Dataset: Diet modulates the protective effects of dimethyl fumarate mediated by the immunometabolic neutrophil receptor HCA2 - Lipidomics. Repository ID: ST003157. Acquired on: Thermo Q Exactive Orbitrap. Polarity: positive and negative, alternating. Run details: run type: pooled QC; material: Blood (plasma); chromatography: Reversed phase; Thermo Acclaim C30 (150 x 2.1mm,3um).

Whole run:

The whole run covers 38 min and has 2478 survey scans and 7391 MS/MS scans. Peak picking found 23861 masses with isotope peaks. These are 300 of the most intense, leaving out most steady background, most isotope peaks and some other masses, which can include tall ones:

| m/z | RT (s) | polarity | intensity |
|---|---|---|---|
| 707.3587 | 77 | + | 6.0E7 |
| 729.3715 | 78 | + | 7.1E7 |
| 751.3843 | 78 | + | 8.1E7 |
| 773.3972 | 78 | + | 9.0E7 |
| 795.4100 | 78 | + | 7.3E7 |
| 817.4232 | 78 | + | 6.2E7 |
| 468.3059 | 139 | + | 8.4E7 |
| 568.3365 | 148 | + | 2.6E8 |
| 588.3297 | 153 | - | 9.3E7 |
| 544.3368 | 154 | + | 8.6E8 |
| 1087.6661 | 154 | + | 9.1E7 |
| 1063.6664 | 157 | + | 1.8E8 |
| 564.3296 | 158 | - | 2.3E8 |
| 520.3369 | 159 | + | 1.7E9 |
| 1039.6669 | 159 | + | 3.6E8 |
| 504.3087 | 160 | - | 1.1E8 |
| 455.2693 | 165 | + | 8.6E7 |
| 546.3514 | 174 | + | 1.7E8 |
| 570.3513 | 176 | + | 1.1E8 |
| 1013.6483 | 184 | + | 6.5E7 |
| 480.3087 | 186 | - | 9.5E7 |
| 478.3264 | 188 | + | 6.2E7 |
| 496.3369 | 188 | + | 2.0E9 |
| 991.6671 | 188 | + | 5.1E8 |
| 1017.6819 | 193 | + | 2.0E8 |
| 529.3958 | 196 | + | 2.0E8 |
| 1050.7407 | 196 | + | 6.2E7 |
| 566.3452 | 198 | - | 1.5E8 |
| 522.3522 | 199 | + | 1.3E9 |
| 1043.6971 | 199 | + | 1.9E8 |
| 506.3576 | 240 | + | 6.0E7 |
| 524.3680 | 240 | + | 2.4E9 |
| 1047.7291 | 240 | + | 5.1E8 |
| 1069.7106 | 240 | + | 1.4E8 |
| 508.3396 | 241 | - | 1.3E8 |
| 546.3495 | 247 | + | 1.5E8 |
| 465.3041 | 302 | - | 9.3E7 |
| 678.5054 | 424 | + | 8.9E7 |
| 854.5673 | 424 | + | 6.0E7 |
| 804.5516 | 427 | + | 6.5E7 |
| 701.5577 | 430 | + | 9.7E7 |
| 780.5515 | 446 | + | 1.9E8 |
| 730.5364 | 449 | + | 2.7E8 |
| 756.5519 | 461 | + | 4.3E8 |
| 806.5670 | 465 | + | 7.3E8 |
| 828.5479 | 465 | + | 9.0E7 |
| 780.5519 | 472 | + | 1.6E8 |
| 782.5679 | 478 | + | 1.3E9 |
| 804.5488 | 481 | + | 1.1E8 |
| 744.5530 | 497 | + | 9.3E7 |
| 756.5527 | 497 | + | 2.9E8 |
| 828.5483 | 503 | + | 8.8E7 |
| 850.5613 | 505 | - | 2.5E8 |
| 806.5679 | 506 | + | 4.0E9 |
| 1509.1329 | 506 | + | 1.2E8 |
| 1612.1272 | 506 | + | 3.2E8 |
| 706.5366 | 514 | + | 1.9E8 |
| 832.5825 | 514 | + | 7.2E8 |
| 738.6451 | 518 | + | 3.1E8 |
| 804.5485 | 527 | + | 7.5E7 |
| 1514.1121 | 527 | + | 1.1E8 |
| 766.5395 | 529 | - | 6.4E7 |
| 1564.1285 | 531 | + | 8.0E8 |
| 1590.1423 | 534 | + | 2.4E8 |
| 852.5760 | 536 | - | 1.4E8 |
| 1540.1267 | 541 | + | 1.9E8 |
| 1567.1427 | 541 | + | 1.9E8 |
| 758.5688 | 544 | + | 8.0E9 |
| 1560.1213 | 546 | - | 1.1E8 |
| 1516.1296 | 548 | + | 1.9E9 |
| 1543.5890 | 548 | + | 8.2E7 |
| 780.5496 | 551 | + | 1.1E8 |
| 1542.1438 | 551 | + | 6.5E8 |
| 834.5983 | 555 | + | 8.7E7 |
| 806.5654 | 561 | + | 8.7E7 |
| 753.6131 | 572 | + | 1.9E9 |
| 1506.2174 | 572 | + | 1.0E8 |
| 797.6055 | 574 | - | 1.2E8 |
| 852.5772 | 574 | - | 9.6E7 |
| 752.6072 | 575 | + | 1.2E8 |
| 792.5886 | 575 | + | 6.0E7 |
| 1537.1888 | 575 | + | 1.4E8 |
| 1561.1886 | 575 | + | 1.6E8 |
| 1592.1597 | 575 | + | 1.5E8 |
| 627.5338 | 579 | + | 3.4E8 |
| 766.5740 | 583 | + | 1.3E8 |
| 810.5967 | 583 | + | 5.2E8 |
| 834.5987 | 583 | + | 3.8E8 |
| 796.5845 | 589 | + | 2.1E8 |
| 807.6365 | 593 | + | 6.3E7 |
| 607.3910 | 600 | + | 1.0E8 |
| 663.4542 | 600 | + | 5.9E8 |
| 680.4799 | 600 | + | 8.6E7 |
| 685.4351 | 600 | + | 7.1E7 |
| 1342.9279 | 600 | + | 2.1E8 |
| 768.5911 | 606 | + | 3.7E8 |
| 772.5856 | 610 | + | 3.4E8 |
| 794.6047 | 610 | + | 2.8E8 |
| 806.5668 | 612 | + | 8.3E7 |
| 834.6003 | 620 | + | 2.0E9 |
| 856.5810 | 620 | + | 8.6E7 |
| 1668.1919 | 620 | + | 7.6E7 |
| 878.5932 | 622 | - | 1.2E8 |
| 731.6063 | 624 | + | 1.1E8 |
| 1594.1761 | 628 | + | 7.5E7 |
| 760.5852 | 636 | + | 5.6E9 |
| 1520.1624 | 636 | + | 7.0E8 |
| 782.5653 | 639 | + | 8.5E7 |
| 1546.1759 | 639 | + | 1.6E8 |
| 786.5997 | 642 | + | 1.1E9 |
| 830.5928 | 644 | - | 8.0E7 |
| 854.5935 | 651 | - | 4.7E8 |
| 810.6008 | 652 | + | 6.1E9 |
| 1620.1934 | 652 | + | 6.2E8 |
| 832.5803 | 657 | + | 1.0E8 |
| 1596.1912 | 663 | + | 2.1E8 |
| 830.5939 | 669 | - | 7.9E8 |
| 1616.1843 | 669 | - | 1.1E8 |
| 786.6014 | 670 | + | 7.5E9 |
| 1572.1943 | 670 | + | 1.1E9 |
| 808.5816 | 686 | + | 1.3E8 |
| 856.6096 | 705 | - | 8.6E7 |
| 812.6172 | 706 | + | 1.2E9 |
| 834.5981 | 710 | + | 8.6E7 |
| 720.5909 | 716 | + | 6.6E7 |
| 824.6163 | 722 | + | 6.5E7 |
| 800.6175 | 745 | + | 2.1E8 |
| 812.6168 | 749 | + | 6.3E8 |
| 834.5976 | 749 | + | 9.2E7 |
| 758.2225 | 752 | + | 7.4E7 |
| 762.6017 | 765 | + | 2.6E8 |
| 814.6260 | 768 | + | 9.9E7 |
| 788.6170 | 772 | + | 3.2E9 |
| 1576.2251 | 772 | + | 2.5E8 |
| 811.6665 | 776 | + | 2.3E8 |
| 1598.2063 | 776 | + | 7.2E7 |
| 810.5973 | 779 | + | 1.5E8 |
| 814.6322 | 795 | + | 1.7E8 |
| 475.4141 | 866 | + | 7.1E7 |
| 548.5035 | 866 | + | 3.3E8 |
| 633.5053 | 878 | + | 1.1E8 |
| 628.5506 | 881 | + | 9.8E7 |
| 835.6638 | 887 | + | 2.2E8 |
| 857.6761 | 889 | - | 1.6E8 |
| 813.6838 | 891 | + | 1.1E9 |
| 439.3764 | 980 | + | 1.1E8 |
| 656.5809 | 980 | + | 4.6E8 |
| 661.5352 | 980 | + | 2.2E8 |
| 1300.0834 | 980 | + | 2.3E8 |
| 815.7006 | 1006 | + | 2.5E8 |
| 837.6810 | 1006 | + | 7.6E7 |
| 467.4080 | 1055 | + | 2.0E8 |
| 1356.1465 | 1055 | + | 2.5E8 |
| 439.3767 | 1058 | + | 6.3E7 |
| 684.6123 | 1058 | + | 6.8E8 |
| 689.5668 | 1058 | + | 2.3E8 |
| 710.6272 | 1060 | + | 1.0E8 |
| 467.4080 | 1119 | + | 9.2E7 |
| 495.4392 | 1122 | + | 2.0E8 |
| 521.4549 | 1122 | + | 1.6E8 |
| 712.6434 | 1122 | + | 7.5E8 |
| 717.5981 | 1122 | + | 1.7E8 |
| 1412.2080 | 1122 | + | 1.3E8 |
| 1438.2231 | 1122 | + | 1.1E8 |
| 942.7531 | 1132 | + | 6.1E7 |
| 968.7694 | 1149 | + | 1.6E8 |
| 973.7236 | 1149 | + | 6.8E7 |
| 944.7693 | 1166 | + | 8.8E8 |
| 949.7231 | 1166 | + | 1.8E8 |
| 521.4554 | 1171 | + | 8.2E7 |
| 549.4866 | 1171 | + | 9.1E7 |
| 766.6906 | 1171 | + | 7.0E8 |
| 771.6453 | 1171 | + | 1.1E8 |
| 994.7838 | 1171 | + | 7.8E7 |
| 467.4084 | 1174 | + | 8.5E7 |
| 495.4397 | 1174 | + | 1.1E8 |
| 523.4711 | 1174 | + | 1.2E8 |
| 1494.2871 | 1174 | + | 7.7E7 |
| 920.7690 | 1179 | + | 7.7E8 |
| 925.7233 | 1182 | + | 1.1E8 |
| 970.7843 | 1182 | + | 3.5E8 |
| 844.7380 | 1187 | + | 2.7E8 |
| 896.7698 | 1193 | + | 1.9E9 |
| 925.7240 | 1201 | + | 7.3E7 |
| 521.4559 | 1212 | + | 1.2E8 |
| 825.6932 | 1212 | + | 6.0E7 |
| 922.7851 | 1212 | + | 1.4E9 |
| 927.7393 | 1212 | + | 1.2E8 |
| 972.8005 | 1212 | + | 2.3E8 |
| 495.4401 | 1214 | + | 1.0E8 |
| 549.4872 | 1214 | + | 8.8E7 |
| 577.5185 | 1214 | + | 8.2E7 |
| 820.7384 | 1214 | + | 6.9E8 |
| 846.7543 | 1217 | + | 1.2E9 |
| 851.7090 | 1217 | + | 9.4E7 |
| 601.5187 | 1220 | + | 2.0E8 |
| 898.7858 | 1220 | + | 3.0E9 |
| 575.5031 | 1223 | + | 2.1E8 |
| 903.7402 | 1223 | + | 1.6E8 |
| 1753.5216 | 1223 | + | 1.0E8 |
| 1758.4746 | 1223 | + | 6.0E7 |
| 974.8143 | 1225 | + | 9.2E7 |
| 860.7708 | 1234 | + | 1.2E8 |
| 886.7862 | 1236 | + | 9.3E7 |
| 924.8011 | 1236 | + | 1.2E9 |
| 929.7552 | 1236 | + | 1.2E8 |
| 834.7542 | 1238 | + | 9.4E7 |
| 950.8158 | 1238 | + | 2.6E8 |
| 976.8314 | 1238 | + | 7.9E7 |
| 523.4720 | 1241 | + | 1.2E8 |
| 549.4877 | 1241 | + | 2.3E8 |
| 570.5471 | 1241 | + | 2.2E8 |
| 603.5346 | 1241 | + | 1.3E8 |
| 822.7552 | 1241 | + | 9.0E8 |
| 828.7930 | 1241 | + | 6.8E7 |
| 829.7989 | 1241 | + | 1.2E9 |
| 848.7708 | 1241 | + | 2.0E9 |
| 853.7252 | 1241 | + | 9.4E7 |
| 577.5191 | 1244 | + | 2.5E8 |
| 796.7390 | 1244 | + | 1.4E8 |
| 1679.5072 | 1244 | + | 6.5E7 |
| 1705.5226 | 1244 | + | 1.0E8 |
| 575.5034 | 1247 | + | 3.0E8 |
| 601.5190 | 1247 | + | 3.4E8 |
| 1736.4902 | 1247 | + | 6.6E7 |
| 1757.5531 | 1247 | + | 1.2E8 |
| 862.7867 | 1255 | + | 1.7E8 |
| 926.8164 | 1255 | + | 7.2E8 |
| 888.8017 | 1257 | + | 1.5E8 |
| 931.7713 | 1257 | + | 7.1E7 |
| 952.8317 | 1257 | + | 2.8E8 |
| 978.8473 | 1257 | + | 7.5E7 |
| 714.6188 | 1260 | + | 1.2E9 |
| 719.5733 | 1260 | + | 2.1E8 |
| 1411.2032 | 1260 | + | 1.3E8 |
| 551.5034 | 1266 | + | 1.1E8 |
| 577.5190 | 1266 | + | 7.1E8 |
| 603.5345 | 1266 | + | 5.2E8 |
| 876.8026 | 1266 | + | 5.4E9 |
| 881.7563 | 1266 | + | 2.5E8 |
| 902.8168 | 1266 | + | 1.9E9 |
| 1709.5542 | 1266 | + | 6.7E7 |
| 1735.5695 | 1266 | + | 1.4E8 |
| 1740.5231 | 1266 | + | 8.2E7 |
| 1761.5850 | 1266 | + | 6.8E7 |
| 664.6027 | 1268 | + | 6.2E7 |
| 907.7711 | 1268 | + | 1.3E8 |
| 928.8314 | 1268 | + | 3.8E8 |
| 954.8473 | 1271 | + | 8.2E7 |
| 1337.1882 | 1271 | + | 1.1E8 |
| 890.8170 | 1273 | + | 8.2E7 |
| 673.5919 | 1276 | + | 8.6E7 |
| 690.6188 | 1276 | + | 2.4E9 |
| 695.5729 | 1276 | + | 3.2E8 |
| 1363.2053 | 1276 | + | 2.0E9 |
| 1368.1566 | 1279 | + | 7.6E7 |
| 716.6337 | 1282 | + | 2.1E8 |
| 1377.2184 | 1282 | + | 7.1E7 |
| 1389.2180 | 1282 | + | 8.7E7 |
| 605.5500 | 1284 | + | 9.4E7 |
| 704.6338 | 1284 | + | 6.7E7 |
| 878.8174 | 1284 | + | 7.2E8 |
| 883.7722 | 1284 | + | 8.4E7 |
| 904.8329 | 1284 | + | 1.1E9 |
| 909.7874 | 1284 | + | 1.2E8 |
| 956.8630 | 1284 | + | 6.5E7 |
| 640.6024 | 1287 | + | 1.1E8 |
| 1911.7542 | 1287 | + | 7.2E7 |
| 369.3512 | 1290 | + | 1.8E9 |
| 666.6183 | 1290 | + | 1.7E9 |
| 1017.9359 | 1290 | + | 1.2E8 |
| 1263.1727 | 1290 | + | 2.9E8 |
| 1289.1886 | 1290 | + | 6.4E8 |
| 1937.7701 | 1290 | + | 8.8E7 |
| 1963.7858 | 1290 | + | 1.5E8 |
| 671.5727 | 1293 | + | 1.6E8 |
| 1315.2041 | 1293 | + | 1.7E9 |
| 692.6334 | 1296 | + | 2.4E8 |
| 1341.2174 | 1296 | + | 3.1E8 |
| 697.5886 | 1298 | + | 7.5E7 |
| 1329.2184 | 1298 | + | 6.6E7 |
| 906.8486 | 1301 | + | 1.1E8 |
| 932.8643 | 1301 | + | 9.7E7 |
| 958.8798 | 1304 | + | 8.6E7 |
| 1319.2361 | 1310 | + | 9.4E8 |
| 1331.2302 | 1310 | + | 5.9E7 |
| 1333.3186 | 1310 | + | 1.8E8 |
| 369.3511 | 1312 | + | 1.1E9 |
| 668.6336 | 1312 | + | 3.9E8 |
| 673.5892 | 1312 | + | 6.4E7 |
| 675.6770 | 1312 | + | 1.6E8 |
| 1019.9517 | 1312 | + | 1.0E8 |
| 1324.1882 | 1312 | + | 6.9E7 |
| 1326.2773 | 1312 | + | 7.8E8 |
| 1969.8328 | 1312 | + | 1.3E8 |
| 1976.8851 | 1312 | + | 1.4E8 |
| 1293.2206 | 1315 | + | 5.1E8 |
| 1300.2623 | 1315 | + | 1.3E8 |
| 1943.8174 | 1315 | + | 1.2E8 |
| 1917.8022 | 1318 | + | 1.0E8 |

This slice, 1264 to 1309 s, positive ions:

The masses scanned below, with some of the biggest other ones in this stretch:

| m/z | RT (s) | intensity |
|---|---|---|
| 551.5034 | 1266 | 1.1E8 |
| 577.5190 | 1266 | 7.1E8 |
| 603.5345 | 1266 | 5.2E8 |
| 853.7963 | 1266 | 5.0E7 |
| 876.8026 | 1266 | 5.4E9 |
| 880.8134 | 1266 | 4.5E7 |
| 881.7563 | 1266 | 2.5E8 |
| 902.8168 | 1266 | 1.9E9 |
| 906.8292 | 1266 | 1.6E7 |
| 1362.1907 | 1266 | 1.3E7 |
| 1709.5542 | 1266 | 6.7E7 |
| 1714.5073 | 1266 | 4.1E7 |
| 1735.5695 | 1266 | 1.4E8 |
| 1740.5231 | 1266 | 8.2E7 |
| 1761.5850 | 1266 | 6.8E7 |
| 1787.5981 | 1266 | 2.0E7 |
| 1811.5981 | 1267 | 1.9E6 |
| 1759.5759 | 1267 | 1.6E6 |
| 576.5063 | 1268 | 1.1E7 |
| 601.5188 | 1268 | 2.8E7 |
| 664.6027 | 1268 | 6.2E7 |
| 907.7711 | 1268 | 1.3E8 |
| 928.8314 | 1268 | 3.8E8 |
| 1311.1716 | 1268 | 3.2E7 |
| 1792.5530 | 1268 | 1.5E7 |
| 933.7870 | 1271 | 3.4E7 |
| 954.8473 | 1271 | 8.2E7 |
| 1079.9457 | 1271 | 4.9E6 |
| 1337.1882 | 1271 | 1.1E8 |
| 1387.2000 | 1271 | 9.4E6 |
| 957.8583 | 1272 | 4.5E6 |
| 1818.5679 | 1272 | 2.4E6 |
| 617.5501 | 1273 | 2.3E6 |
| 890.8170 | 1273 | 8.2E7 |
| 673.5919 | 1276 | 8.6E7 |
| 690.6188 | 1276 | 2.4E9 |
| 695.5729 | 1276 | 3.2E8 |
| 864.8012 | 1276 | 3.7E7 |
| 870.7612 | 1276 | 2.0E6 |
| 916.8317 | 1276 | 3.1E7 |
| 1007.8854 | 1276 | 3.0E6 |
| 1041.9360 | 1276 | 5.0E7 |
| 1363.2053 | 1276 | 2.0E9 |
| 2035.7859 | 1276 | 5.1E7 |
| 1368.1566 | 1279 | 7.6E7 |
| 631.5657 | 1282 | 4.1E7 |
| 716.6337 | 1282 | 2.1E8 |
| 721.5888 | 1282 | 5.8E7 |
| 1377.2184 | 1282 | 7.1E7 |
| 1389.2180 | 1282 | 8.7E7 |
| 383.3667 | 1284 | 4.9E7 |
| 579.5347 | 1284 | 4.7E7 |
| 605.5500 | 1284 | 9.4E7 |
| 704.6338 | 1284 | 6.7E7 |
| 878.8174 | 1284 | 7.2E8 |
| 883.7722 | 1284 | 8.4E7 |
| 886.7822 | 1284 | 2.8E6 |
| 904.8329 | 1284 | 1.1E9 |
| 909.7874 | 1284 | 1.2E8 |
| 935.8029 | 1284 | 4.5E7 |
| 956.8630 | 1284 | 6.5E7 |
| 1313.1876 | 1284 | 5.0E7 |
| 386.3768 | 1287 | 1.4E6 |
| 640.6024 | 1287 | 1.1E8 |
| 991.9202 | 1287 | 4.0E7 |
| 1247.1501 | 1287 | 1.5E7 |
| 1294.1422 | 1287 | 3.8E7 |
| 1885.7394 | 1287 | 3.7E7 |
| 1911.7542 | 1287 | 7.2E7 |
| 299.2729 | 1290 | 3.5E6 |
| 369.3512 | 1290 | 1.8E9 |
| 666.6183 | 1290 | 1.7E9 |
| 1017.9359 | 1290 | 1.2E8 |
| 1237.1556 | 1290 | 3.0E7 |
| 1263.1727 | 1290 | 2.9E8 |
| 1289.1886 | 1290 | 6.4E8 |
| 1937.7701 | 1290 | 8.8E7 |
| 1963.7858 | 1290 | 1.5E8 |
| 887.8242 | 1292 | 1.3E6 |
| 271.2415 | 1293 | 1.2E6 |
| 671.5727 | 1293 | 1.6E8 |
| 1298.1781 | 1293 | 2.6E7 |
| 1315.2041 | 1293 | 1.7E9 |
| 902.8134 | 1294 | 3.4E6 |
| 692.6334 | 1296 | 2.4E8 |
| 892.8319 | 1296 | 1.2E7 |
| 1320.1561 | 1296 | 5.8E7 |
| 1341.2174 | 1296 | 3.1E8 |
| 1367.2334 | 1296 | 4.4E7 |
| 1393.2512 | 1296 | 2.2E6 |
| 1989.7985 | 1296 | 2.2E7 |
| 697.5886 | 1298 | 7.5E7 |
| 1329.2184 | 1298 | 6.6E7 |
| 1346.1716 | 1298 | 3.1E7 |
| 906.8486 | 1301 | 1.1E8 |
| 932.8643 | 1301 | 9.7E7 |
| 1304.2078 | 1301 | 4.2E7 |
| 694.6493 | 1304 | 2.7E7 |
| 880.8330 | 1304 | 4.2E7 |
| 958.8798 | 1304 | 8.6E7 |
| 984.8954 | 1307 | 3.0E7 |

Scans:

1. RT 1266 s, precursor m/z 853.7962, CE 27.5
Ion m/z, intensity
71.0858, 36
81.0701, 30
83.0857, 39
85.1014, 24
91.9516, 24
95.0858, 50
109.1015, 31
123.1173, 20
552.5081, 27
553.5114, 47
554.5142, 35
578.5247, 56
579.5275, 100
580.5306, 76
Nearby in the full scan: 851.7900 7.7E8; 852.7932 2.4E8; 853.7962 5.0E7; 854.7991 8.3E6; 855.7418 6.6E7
Ion formula probably C52H105N2O6+. This ion alone may not settle the call. (p = 0.84).
Assigned peaks:
  71.0858 = C5H11+
  81.0701 = C6H9+
  83.0857 = C6H11+
  85.1014 = C6H13+
  95.0858 = C7H11+
  109.1015 = C8H13+
  123.1173 = C9H15+
  554.5142 = C34H68NO4+
  580.5306 = C36H70NO4+

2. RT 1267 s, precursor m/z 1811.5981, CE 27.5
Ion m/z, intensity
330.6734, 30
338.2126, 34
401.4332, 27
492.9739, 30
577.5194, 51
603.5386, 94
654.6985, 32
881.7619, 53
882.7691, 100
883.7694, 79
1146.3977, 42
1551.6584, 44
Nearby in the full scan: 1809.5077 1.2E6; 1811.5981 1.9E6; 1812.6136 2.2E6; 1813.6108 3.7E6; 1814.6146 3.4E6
Ion formula C116H212NO12+; adduct and structure open. This ion alone may not settle the call. Much of the strong signal is not assigned to this ion.

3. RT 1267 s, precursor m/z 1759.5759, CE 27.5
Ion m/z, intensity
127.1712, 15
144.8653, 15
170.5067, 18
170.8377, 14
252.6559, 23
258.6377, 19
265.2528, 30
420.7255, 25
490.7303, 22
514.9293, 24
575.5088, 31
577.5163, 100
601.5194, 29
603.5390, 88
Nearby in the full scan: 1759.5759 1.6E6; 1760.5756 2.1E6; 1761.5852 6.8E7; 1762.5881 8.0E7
Ion formula probably C112H208NO12+. This ion alone may not settle the call. Much of the strong signal is not assigned to this ion.

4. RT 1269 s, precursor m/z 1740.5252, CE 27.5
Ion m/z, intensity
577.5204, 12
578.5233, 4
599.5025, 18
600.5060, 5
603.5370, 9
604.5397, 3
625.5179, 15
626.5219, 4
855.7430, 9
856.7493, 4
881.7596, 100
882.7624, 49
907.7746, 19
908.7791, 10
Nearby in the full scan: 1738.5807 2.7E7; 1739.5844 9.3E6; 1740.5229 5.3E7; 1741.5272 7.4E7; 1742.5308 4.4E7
Ion formula C110H204NaO12+; adduct and structure open. This ion alone may not settle the call. Much of the strong signal is not assigned to this ion.

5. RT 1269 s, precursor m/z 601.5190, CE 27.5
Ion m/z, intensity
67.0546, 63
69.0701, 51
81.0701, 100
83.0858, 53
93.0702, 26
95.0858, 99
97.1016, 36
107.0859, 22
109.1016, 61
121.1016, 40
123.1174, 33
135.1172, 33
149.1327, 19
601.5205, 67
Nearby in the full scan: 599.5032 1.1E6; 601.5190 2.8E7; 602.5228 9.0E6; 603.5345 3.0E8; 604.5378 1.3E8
C39H69O4+; most likely C39H70O5 as [M+H-H2O]+. No structure assigned. (p = 0.90). Class: Glycerolipids.
Assigned peaks:
  67.0546 = C5H7+
  69.0701 = C5H9+
  81.0701 = C6H9+
  83.0858 = C6H11+
  93.0702 = C7H9+
  95.0858 = C7H11+
  97.1016 = C7H13+
  107.0859 = C8H11+
  109.1016 = C8H13+
  121.1016 = C9H13+
  123.1174 = C9H15+
  135.1172 = C10H15+
  149.1327 = C11H17+
  601.5205 = C39H69O4+ (precursor)

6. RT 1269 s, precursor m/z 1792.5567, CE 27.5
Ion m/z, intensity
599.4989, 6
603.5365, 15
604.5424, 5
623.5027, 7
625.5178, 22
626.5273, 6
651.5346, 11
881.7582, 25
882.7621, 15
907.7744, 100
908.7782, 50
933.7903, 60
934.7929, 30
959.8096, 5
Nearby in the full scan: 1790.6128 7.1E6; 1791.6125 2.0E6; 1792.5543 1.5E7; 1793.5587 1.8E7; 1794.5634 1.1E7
Ion formula C114H208NaO12+; adduct and structure open. This ion alone may not settle the call. Much of the strong signal is not assigned to this ion.

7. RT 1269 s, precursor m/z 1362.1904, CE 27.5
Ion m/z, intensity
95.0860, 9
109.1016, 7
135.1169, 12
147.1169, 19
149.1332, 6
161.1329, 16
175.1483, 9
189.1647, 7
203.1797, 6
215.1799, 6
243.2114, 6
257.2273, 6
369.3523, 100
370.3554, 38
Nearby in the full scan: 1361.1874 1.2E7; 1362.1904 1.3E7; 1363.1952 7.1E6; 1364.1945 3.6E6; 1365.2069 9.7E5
Small ions: 161.1329 C12H17+, 149.1332 C11H17+, 147.1169 C11H15+, 135.1169 C10H15+, 109.1016 C8H13+, 95.0860 C7H11+. Formula: undetermined. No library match.

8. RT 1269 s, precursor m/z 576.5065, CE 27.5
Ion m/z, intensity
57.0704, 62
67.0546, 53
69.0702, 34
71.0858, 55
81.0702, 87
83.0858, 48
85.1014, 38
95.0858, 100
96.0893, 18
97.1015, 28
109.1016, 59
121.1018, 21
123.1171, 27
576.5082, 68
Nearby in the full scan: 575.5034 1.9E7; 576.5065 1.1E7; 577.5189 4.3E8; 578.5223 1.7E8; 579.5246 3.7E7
Small ions: 123.1171 C9H15+, 121.1018 C9H13+, 109.1016 C8H13+, 97.1015 C7H13+, 95.0858 C7H11+, 85.1014 C6H13+, 83.0858 C6H11+, 81.0702 C6H9+, 71.0858 C5H11+, 69.0702 C5H9+, 67.0546 C5H7+, 57.0704 C4H9+. Formula: undetermined. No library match.

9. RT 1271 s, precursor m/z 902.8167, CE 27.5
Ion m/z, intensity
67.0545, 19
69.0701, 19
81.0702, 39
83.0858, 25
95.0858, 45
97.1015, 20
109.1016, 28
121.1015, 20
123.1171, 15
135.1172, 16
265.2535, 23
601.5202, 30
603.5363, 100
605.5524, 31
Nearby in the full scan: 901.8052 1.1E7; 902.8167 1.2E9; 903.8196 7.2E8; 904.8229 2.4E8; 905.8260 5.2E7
[M+NH4]+ of TG 54:3, C57H104O6 (rule-based lipid annotation). Only the total of carbons and double bonds is known.
Assigned peaks:
  67.0545 = C5H7+
  69.0701 = C5H9+
  81.0702 = C6H9+
  83.0858 = C6H11+
  95.0858 = C7H11+
  97.1015 = C7H13+
  109.1016 = C8H13+
  121.1015 = C9H13+
  123.1171 = C9H15+
  135.1172 = C10H15+
  265.2535 = C18H33O+
  601.5202 = C39H69O4+
  603.5363 = C39H71O4+
  605.5524 = C39H73O4+

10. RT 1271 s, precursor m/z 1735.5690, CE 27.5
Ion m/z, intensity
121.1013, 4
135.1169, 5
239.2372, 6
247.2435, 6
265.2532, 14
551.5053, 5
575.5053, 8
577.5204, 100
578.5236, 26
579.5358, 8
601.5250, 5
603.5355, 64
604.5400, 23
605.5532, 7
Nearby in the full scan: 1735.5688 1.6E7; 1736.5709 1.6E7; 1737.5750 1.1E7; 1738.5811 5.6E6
Ion formula C110H208NO12+; adduct and structure open. This ion alone may not settle the call. Much of the strong signal is not assigned to this ion.

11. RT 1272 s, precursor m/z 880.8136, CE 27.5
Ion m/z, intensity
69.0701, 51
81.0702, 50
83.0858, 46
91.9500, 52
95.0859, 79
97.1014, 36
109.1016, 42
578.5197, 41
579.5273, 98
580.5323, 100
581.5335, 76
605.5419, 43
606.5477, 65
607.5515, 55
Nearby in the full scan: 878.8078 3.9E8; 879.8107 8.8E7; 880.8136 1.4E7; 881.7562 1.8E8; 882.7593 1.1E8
Small ions: 109.1016 C8H13+, 97.1014 C7H13+, 95.0859 C7H11+, 83.0858 C6H11+, 81.0702 C6H9+, 69.0701 C5H9+. Formula: undetermined. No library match.

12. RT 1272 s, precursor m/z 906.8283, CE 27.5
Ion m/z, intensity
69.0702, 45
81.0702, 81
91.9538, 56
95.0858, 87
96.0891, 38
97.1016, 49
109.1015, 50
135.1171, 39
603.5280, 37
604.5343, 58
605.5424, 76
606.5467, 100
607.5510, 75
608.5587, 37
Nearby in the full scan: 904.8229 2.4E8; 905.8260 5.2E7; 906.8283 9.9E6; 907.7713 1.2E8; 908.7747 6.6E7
Small ions: 135.1171 C10H15+, 109.1015 C8H13+, 97.1016 C7H13+, 95.0858 C7H11+, 81.0702 C6H9+, 69.0702 C5H9+. Formula: undetermined. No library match.

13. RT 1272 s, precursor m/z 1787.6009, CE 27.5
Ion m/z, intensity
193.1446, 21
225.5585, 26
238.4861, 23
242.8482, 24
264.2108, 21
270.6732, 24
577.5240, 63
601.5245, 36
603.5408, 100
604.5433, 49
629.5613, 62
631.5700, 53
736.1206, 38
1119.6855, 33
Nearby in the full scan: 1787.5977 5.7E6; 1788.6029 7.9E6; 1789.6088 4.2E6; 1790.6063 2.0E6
Elutes with scan 9, and together they fit one molecule, C57H104O6, as [M+NH4]+ there and [2M+NH4]+ here. The ion is then C114H212NO12+.

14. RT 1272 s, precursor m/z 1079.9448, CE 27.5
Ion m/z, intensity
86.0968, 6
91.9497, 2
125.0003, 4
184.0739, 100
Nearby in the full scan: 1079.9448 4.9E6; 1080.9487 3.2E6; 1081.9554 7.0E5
Ion formula probably C65H128N2O7P+. (p = 0.71).
Assigned peaks:
  86.0968 = C5H12N+
  125.0003 = C2H6O4P+
  184.0739 = C5H15NO4P+

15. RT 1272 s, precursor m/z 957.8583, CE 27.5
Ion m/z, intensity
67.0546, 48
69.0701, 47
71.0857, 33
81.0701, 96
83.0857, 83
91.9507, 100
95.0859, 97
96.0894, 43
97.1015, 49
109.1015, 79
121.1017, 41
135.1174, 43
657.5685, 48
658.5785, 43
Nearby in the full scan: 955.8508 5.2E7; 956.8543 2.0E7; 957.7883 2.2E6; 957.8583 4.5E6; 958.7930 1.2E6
Ion formula probably C60H113N2O6+. This ion alone may not settle the call. (p = 0.71).
Assigned peaks:
  67.0546 = C5H7+
  69.0701 = C5H9+
  71.0857 = C5H11+
  81.0701 = C6H9+
  83.0857 = C6H11+
  95.0859 = C7H11+
  97.1015 = C7H13+
  109.1015 = C8H13+
  121.1017 = C9H13+
  135.1174 = C10H15+
  658.5785 = C42H76NO4+

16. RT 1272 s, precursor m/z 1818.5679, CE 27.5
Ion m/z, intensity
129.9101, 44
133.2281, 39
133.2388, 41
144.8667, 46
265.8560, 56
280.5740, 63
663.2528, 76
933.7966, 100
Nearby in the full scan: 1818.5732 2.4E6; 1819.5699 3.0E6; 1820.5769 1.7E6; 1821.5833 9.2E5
Ion formula probably C118H209O12+. This ion alone may not settle the call. Much of the strong signal is not assigned to this ion.

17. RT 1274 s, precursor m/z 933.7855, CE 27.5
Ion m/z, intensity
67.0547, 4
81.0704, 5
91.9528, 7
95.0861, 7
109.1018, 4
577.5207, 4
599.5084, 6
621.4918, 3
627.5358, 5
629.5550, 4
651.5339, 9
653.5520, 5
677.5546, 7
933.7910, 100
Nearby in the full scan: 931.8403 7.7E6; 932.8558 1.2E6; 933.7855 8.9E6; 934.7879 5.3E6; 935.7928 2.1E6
C59H106NaO6+; most likely C59H106O6 as [M+Na]+. No structure assigned. (p = 0.95). Class: Glycerolipids.
Assigned peaks:
  67.0547 = C5H7+
  81.0704 = C6H9+
  95.0861 = C7H11+
  109.1018 = C8H13+
  599.5084 = C39H67O4+
  621.4918 = C39H66NaO4+
  677.5546 = C43H74NaO4+
  933.7910 = C59H106NaO6+ (precursor)

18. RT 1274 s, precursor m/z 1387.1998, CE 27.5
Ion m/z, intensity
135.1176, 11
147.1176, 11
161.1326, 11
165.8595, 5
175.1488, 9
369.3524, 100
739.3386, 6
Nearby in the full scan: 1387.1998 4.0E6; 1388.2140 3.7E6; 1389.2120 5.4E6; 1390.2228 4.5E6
Small ions: 147.1176 C11H15+, 135.1176 C10H15+. Formula: undetermined. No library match.

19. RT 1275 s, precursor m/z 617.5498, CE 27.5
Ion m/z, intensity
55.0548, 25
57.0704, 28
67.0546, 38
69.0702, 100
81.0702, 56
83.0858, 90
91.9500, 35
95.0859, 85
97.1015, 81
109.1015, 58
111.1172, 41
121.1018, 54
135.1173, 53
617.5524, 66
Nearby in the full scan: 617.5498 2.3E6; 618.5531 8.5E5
Ion formula probably C40H73O4+.
Assigned peaks:
  55.0548 = C4H7+
  57.0704 = C4H9+
  67.0546 = C5H7+
  69.0702 = C5H9+
  81.0702 = C6H9+
  83.0858 = C6H11+
  95.0859 = C7H11+
  97.1015 = C7H13+
  109.1015 = C8H13+
  111.1172 = C8H15+
  121.1018 = C9H13+
  135.1173 = C10H15+
  617.5524 = C40H73O4+ (precursor)

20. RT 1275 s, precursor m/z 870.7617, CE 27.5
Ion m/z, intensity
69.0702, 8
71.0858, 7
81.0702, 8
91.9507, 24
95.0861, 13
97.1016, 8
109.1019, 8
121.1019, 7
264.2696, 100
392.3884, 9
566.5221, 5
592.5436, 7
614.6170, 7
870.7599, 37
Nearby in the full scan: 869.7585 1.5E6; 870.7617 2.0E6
Ion formula probably C56H101O6+. What was isolated is the M+1 isotope of that ion.

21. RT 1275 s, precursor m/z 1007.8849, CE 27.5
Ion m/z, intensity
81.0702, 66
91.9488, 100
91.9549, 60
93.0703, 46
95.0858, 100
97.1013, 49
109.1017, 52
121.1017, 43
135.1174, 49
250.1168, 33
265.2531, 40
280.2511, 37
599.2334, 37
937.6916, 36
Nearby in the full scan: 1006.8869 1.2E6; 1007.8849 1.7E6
Ion formula probably C65H116NO6+.

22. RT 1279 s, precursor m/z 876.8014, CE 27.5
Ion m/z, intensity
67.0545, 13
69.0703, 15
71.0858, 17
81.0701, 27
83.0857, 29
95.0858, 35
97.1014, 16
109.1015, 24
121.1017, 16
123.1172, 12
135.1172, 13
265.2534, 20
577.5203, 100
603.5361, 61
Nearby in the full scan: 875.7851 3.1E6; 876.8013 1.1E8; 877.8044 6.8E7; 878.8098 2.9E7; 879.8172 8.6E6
[M+NH4]+ of TG 52:2, C55H102O6 (rule-based lipid annotation).
Assigned peaks:
  67.0545 = C5H7+
  69.0703 = C5H9+
  71.0858 = C5H11+
  81.0701 = C6H9+
  83.0857 = C6H11+
  95.0858 = C7H11+
  97.1014 = C7H13+
  109.1015 = C8H13+
  121.1017 = C9H13+
  123.1172 = C9H15+
  135.1172 = C10H15+
  265.2534 = C18H33O+
  577.5203 = C37H69O4+
  603.5361 = C39H71O4+

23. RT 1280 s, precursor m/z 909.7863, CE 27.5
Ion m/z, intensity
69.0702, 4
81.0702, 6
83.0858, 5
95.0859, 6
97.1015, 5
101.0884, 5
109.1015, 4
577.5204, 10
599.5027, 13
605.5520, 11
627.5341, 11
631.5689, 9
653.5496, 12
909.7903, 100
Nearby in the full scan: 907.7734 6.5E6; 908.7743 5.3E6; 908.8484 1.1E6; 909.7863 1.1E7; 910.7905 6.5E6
C57H106NaO6+; most likely C57H106O6 as [M+Na]+. No structure assigned. (p = 0.92). Class: Glycerolipids.
Assigned peaks:
  69.0702 = C5H9+
  81.0702 = C6H9+
  83.0858 = C6H11+
  95.0859 = C7H11+
  97.1015 = C7H13+
  109.1015 = C8H13+
  653.5496 = C41H74NaO4+
  909.7903 = C57H106NaO6+ (precursor)

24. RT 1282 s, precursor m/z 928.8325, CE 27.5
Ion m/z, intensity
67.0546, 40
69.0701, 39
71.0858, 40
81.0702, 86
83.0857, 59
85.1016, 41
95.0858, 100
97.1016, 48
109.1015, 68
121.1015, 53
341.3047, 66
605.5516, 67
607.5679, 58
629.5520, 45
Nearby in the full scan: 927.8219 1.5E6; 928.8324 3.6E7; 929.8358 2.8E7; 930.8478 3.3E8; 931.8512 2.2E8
Elutes with scan 17, and together they fit one molecule, C59H106O6, as [M+Na]+ there and [M+NH4]+ here. [M+NH4]+ of TG 56:4, C59H106O6 (rule-based lipid annotation).
Assigned peaks:
  67.0546 = C5H7+
  69.0701 = C5H9+
  71.0858 = C5H11+
  81.0702 = C6H9+
  83.0857 = C6H11+
  85.1016 = C6H13+
  95.0858 = C7H11+
  97.1016 = C7H13+
  109.1015 = C8H13+
  121.1015 = C9H13+
  341.3047 = C21H41O3+
  605.5516 = C39H73O4+
  607.5679 = C39H75O4+
  629.5520 = C41H73O4+

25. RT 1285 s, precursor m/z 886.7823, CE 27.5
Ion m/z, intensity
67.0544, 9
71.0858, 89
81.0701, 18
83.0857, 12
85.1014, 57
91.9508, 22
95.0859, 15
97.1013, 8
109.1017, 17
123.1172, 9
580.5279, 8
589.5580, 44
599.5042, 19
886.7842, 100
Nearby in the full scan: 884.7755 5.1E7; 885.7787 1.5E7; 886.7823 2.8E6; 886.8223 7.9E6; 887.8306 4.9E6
Ion formula C54H105NNaO6+; adduct and structure open. This ion alone may not settle the call. (p = 0.98).
Assigned peaks:
  67.0544 = C5H7+
  71.0858 = C5H11+
  81.0701 = C6H9+
  83.0857 = C6H11+
  85.1014 = C6H13+
  95.0859 = C7H11+
  97.1013 = C7H13+
  109.1017 = C8H13+
  123.1172 = C9H15+
  599.5042 = C37H68NaO4+
  886.7842 = C54H105NNaO6+ (precursor)

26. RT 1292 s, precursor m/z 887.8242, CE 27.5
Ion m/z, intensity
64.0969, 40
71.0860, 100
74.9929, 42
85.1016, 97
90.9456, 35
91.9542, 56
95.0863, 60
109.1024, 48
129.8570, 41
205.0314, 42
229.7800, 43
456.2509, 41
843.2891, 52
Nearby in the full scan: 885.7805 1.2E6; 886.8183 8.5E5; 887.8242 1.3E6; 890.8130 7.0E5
Ion formula probably C57H108NO5+. What was isolated is the M+1 isotope of that ion.

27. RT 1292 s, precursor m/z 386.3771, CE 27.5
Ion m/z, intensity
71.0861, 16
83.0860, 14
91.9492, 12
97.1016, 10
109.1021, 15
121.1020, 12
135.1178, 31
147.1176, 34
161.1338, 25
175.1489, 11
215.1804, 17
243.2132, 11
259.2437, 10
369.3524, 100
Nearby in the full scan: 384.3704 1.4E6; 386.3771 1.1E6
Ion formula C27H48N+; adduct and structure open. (p = 1.00). Class: Steroids and steroid derivatives.
Assigned peaks:
  71.0861 = C5H11+
  83.0860 = C6H11+
  97.1016 = C7H13+
  109.1021 = C8H13+
  121.1020 = C9H13+
  135.1178 = C10H15+
  147.1176 = C11H15+
  161.1338 = C12H17+
  175.1489 = C13H19+
  215.1804 = C16H23+
  243.2132 = C18H27+
  259.2437 = C19H31+
  369.3524 = C27H45+ (loss of NH3)

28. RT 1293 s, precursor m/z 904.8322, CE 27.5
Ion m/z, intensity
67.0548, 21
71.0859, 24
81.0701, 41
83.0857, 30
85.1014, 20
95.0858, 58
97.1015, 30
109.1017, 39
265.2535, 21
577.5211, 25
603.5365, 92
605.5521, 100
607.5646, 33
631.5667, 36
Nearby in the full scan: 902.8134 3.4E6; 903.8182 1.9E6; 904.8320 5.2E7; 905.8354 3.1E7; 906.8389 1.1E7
This mass peaks at the same time as that of scan 23, and the two masses fit one molecule, C57H106O6, as [M+Na]+ there and [M+NH4]+ here. Lipid: TG 54:2 (C57H106O6, [M+NH4]+).
Assigned peaks:
  67.0548 = C5H7+
  71.0859 = C5H11+
  81.0701 = C6H9+
  83.0857 = C6H11+
  85.1014 = C6H13+
  95.0858 = C7H11+
  97.1015 = C7H13+
  109.1017 = C8H13+
  265.2535 = C18H33O+
  577.5211 = C37H69O4+
  603.5365 = C39H71O4+
  605.5521 = C39H73O4+
  607.5646 = C39H75O4+
  631.5667 = C41H75O4+

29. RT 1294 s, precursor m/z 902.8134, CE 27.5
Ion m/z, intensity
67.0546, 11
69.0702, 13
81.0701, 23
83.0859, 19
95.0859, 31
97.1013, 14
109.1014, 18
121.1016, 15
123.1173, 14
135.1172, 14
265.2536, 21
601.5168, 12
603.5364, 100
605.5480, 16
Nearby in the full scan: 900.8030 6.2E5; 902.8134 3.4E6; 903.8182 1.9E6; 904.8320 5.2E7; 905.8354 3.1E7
C57H108NO6+; most likely C57H104O6 as [M+NH4]+. No structure assigned. (p = 0.98). Class: Glycerolipids.
Assigned peaks:
  67.0546 = C5H7+
  69.0702 = C5H9+
  81.0701 = C6H9+
  83.0859 = C6H11+
  95.0859 = C7H11+
  97.1013 = C7H13+
  109.1014 = C8H13+
  121.1016 = C9H13+
  123.1173 = C9H15+
  135.1172 = C10H15+
  265.2536 = C18H33O+
  601.5168 = C39H69O4+
  603.5364 = C39H71O4+
  605.5480 = C39H73O4+

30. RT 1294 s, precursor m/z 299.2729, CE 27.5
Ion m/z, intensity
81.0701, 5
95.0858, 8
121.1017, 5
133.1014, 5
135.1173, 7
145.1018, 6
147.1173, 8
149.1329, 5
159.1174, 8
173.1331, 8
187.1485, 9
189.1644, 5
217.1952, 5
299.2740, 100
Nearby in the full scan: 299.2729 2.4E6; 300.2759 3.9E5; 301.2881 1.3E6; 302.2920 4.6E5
Ion formula C22H35+; adduct and structure open. (p = 0.98).
Assigned peaks:
  81.0701 = C6H9+
  95.0858 = C7H11+
  121.1017 = C9H13+
  133.1014 = C10H13+
  135.1173 = C10H15+
  145.1018 = C11H13+
  147.1173 = C11H15+
  149.1329 = C11H17+
  159.1174 = C12H15+
  173.1331 = C13H17+
  187.1485 = C14H19+
  189.1644 = C14H21+
  217.1952 = C16H25+ (loss of C6H10)
  299.2740 = C22H35+ (precursor)

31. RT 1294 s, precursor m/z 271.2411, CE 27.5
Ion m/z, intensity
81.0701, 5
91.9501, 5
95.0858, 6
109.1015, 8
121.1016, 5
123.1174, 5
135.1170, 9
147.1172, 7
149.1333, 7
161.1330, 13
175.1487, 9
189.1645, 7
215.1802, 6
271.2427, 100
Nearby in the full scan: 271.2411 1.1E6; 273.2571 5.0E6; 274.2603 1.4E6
Ion formula C20H31+; adduct and structure open. (p = 1.00).
Assigned peaks:
  81.0701 = C6H9+
  95.0858 = C7H11+
  109.1015 = C8H13+
  121.1016 = C9H13+
  123.1174 = C9H15+
  135.1170 = C10H15+
  147.1172 = C11H15+
  149.1333 = C11H17+
  161.1330 = C12H17+
  175.1487 = C13H19+ (loss of C7H12)
  189.1645 = C14H21+ (loss of C6H10)
  215.1802 = C16H23+ (loss of C4H8)
  271.2427 = C20H31+ (precursor)

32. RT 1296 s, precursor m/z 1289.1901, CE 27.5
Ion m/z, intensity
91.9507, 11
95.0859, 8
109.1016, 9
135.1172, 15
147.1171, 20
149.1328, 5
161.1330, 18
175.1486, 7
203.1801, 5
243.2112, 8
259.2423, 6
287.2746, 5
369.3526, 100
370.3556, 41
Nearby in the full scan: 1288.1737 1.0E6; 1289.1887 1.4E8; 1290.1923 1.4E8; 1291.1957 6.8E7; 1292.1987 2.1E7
Small ions: 161.1330 C12H17+, 149.1328 C11H17+, 147.1171 C11H15+, 135.1172 C10H15+, 109.1016 C8H13+, 95.0859 C7H11+. Formula: undetermined. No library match.

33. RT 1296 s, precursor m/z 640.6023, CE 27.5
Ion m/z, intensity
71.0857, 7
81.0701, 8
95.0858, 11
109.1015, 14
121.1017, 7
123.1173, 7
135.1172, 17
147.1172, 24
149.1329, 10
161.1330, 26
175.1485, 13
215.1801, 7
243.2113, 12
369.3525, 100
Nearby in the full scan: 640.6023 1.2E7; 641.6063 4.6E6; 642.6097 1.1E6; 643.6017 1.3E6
Lipid: CE 16:1 (C43H74O2, [M+NH4]+).
Assigned peaks:
  71.0857 = C5H11+
  81.0701 = C6H9+
  95.0858 = C7H11+
  109.1015 = C8H13+
  121.1017 = C9H13+
  123.1173 = C9H15+
  135.1172 = C10H15+
  147.1172 = C11H15+
  149.1329 = C11H17+
  161.1330 = C12H17+
  175.1485 = C13H19+
  215.1801 = C16H23+
  243.2113 = C18H27+
  369.3525 = C27H45+

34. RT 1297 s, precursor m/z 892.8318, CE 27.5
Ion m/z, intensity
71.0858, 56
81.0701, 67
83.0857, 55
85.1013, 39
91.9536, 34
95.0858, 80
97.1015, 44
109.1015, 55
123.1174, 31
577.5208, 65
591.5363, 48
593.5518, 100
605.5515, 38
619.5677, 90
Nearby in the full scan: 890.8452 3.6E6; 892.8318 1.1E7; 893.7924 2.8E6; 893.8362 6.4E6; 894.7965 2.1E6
Lipid: TG 53:1 (C56H106O6, [M+NH4]+).
Assigned peaks:
  71.0858 = C5H11+
  81.0701 = C6H9+
  83.0857 = C6H11+
  85.1013 = C6H13+
  95.0858 = C7H11+
  97.1015 = C7H13+
  109.1015 = C8H13+
  123.1174 = C9H15+
  577.5208 = C37H69O4+
  591.5363 = C38H71O4+
  593.5518 = C38H73O4+
  605.5515 = C39H73O4+
  619.5677 = C40H75O4+

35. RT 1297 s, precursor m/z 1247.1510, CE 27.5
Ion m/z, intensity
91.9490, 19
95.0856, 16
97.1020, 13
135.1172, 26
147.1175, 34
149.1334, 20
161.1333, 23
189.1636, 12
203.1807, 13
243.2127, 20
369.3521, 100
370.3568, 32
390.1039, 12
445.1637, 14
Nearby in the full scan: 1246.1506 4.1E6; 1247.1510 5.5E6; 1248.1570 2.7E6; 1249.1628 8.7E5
Small ions: 161.1333 C12H17+, 149.1334 C11H17+, 147.1175 C11H15+, 135.1172 C10H15+, 97.1020 C7H13+, 95.0856 C7H11+. Formula: undetermined. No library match.

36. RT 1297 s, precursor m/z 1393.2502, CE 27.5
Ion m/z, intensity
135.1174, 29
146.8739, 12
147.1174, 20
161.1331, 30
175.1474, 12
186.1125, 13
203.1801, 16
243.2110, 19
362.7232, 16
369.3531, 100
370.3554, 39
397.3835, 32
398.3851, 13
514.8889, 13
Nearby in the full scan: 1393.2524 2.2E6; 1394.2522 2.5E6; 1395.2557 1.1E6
Small ions: 161.1331 C12H17+, 147.1174 C11H15+, 135.1174 C10H15+. Formula: undetermined. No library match.

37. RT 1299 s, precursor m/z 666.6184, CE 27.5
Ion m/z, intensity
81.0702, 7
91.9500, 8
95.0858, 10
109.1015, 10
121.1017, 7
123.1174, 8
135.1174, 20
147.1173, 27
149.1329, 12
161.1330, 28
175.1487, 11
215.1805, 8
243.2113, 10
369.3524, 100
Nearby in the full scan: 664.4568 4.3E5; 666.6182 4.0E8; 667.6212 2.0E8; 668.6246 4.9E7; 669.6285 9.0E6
Level 3: CE 18:2 | C45H76O2 | [M+NH4]+.
Assigned peaks:
  81.0702 = C6H9+
  95.0858 = C7H11+
  109.1015 = C8H13+
  121.1017 = C9H13+
  123.1174 = C9H15+
  135.1174 = C10H15+
  147.1173 = C11H15+
  149.1329 = C11H17+
  161.1330 = C12H17+
  175.1487 = C13H19+
  215.1805 = C16H23+
  243.2113 = C18H27+
  369.3524 = C27H45+

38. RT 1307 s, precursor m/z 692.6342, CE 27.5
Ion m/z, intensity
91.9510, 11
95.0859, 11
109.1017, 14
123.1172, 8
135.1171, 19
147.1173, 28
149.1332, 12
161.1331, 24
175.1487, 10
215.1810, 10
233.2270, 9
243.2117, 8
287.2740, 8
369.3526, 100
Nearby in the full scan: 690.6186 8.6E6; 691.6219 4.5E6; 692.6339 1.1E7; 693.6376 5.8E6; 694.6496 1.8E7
cholesteryl ester; CE 20:3; C47H78O2; [M+NH4]+.
Assigned peaks:
  95.0859 = C7H11+
  109.1017 = C8H13+
  123.1172 = C9H15+
  135.1171 = C10H15+
  147.1173 = C11H15+
  149.1332 = C11H17+
  161.1331 = C12H17+
  175.1487 = C13H19+
  215.1810 = C16H23+
  233.2270 = C17H29+
  243.2117 = C18H27+
  287.2740 = C21H35+
  369.3526 = C27H45+

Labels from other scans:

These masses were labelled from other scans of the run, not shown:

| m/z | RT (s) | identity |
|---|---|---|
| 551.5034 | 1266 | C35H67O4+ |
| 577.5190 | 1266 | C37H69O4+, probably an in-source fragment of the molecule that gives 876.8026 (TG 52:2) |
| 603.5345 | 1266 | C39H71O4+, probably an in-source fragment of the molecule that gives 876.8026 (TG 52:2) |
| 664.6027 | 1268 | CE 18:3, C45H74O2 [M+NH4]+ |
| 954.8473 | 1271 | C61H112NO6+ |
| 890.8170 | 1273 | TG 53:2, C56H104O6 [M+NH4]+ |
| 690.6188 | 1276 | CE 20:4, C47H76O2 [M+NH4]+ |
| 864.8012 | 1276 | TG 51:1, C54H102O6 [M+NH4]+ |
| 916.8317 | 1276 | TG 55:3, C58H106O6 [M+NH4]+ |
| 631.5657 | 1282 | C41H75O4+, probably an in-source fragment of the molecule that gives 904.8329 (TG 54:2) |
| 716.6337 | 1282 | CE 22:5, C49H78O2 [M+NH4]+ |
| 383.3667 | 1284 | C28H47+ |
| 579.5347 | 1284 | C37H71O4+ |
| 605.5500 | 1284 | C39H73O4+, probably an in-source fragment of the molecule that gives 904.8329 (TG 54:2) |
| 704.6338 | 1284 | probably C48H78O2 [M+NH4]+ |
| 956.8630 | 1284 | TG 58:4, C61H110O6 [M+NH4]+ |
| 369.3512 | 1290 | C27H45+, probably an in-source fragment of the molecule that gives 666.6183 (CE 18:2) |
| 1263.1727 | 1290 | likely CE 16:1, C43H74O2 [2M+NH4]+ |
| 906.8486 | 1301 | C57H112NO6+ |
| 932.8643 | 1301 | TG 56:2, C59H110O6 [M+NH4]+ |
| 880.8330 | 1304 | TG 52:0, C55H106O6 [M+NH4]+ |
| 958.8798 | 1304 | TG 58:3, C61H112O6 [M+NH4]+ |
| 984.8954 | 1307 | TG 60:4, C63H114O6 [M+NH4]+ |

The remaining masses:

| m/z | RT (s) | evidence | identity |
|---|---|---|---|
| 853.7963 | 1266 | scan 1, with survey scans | probably an isotope peak of 850.7867, and not the ion that its scan alone suggests |
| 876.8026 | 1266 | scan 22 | TG 52:2, C55H102O6 [M+NH4]+ |
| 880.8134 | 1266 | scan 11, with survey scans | probably an isotope peak of 876.8026 |
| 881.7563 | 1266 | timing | probably [M+Na]+ of the molecule that gives 876.8026 (TG 52:2) |
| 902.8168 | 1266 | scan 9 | TG 54:3, C57H104O6 [M+NH4]+ |
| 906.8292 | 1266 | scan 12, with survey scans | probably an isotope peak of 902.8168 |
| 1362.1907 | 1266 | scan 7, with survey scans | probably an isotope peak of 1361.1871 |
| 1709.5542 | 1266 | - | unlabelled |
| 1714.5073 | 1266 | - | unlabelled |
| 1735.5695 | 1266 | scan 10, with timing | probably [2M+NH4]+ of the molecule that gives 876.8026 (TG 52:2) |
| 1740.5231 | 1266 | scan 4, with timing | probably [2M+Na]+ of the molecule that gives 876.8026 (TG 52:2) |
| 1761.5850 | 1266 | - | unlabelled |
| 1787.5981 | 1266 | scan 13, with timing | probably [2M+NH4]+ of the molecule that gives 902.8168 (TG 54:3) |
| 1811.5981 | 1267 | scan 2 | probably C116H212NO12+ (the spectrum may be mixed) |
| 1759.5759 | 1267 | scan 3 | tentatively C112H208NO12+ (the spectrum may be mixed) |
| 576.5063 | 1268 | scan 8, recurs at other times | unlabelled (perhaps background, or a peak's tail) |
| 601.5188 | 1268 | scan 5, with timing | C39H69O4+, probably an in-source fragment of the molecule that gives 902.8168 (TG 54:3) |
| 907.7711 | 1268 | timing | probably [M+Na]+ of the molecule that gives 902.8168 (TG 54:3) |
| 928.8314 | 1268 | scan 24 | TG 56:4, C59H106O6 [M+NH4]+ |
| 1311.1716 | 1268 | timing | probably [2M+NH4]+ of the molecule that gives 664.6027 (CE 18:3) |
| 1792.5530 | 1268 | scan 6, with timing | probably [2M+Na]+ of the molecule that gives 902.8168 (TG 54:3) |
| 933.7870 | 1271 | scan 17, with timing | probably [M+Na]+ of the molecule that gives 928.8314 (TG 56:4) |
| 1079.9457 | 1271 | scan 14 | tentatively C65H128N2O7P+ |
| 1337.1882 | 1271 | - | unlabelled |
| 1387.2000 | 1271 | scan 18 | unlabelled |
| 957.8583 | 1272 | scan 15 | tentatively C60H113N2O6+ |
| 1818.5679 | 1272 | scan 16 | tentatively C118H209O12+ (the spectrum may be mixed) |
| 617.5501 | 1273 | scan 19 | tentatively C40H73O4+ |
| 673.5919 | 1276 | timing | probably [M+H]+ of the molecule that gives 690.6188 (CE 20:4) |
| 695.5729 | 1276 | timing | probably [M+Na]+ of the molecule that gives 690.6188 (CE 20:4) |
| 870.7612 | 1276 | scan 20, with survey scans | probably an isotope peak of 869.7596 |
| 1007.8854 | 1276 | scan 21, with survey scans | probably an isotope peak of 1006.8835 |
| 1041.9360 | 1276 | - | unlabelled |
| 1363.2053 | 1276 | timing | probably [2M+NH4]+ of the molecule that gives 690.6188 (CE 20:4) |
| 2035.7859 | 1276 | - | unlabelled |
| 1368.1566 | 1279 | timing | probably [2M+Na]+ of the molecule that gives 690.6188 (CE 20:4) |
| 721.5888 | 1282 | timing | probably [M+Na]+ of the molecule that gives 716.6337 (CE 22:5) |
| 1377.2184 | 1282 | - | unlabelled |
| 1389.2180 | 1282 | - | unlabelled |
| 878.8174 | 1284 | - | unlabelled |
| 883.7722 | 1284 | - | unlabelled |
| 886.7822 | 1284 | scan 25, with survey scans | probably an isotope peak of 883.7722, and not the ion that its scan alone suggests |
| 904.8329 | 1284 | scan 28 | TG 54:2, C57H106O6 [M+NH4]+ |
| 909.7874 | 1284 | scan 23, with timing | probably [M+Na]+ of the molecule that gives 904.8329 (TG 54:2) |
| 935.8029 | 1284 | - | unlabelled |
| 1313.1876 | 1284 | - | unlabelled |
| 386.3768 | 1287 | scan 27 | C27H48N+ |
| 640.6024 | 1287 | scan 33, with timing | probably [M+NH4]+ of the molecule that gives 1263.1727 (likely CE 16:1) |
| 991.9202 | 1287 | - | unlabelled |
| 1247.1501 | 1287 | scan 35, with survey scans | probably an isotope peak of 1246.1477 |
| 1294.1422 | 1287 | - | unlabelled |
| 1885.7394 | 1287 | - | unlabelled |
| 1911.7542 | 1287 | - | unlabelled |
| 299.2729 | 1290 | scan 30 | C22H35+ |
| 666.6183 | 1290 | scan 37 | CE 18:2, C45H76O2 [M+NH4]+ |
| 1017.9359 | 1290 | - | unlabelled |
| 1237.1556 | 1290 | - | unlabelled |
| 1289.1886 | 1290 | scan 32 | unlabelled |
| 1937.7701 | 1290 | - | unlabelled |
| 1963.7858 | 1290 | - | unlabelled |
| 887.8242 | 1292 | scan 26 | perhaps an isotope peak of C57H108NO5+ |
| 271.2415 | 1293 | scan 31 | C20H31+ |
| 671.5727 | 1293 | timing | probably [M+Na]+ of the molecule that gives 666.6183 (CE 18:2) |
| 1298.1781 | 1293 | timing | probably [2M+H]+ of the molecule that gives 666.6183 (CE 18:2) |
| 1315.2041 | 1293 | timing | probably [2M+NH4]+ of the molecule that gives 666.6183 (CE 18:2) |
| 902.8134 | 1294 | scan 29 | probably C57H104O6 [M+NH4]+ |
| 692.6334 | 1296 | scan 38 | CE 20:3, C47H78O2 [M+NH4]+ |
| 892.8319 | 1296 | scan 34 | TG 53:1, C56H106O6 [M+NH4]+ |
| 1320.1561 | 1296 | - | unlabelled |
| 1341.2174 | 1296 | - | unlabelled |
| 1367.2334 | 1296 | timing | probably [2M+NH4]+ of the molecule that gives 692.6334 (CE 20:3) |
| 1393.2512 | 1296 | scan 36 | unlabelled |
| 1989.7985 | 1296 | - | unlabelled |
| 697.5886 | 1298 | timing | probably [M+Na]+ of the molecule that gives 692.6334 (CE 20:3) |
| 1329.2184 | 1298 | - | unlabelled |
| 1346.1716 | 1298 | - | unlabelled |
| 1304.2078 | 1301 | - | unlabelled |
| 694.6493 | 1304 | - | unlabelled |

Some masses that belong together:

- At 1266 s, 6 masses probably come from one molecule, TG 52:2 (C55H102O6): 876.8026 [M+NH4]+, 881.7563 [M+Na]+, 1740.5231 [2M+Na]+, 1735.5695 [2M+NH4]+, 577.5190 fragment and 603.5345 fragment.
- At 1266 s, 5 masses probably come from one molecule, TG 54:3 (C57H104O6): 902.8168 [M+NH4]+, 907.7711 [M+Na]+, 1792.5530 [2M+Na]+, 1787.5981 [2M+NH4]+ and 601.5188 fragment.
- At 1268 s, 2 masses probably come from one molecule, TG 56:4 (C59H106O6): 928.8314 [M+NH4]+ and 933.7870 [M+Na]+.
- At 1268 s, 2 masses probably come from one molecule, CE 18:3 (C45H74O2): 664.6027 [M+NH4]+ and 1311.1716 [2M+NH4]+.
- At 1276 s, 5 masses probably come from one molecule, CE 20:4 (C47H76O2): 690.6188 [M+NH4]+, 673.5919 [M+H]+, 695.5729 [M+Na]+, 1368.1566 [2M+Na]+ and 1363.2053 [2M+NH4]+.
- At 1282 s, 2 masses probably come from one molecule, CE 22:5 (C49H78O2): 716.6337 [M+NH4]+ and 721.5888 [M+Na]+.
- At 1284 s, 4 masses probably come from one molecule, TG 54:2 (C57H106O6): 904.8329 [M+NH4]+, 909.7874 [M+Na]+, 605.5500 fragment and 631.5657 fragment.
- At 1290 s, 5 masses probably come from one molecule, CE 18:2 (C45H76O2): 666.6183 [M+NH4]+, 671.5727 [M+Na]+, 1298.1781 [2M+H]+, 1315.2041 [2M+NH4]+ and 369.3512 fragment.
- At 1290 s, 2 masses probably come from one molecule, likely CE 16:1 (C43H74O2): 1263.1727 [2M+NH4]+ and 640.6024 [M+NH4]+.
- At 1296 s, 3 masses probably come from one molecule, CE 20:3 (C47H78O2): 692.6334 [M+NH4]+, 697.5886 [M+Na]+ and 1367.2334 [2M+NH4]+.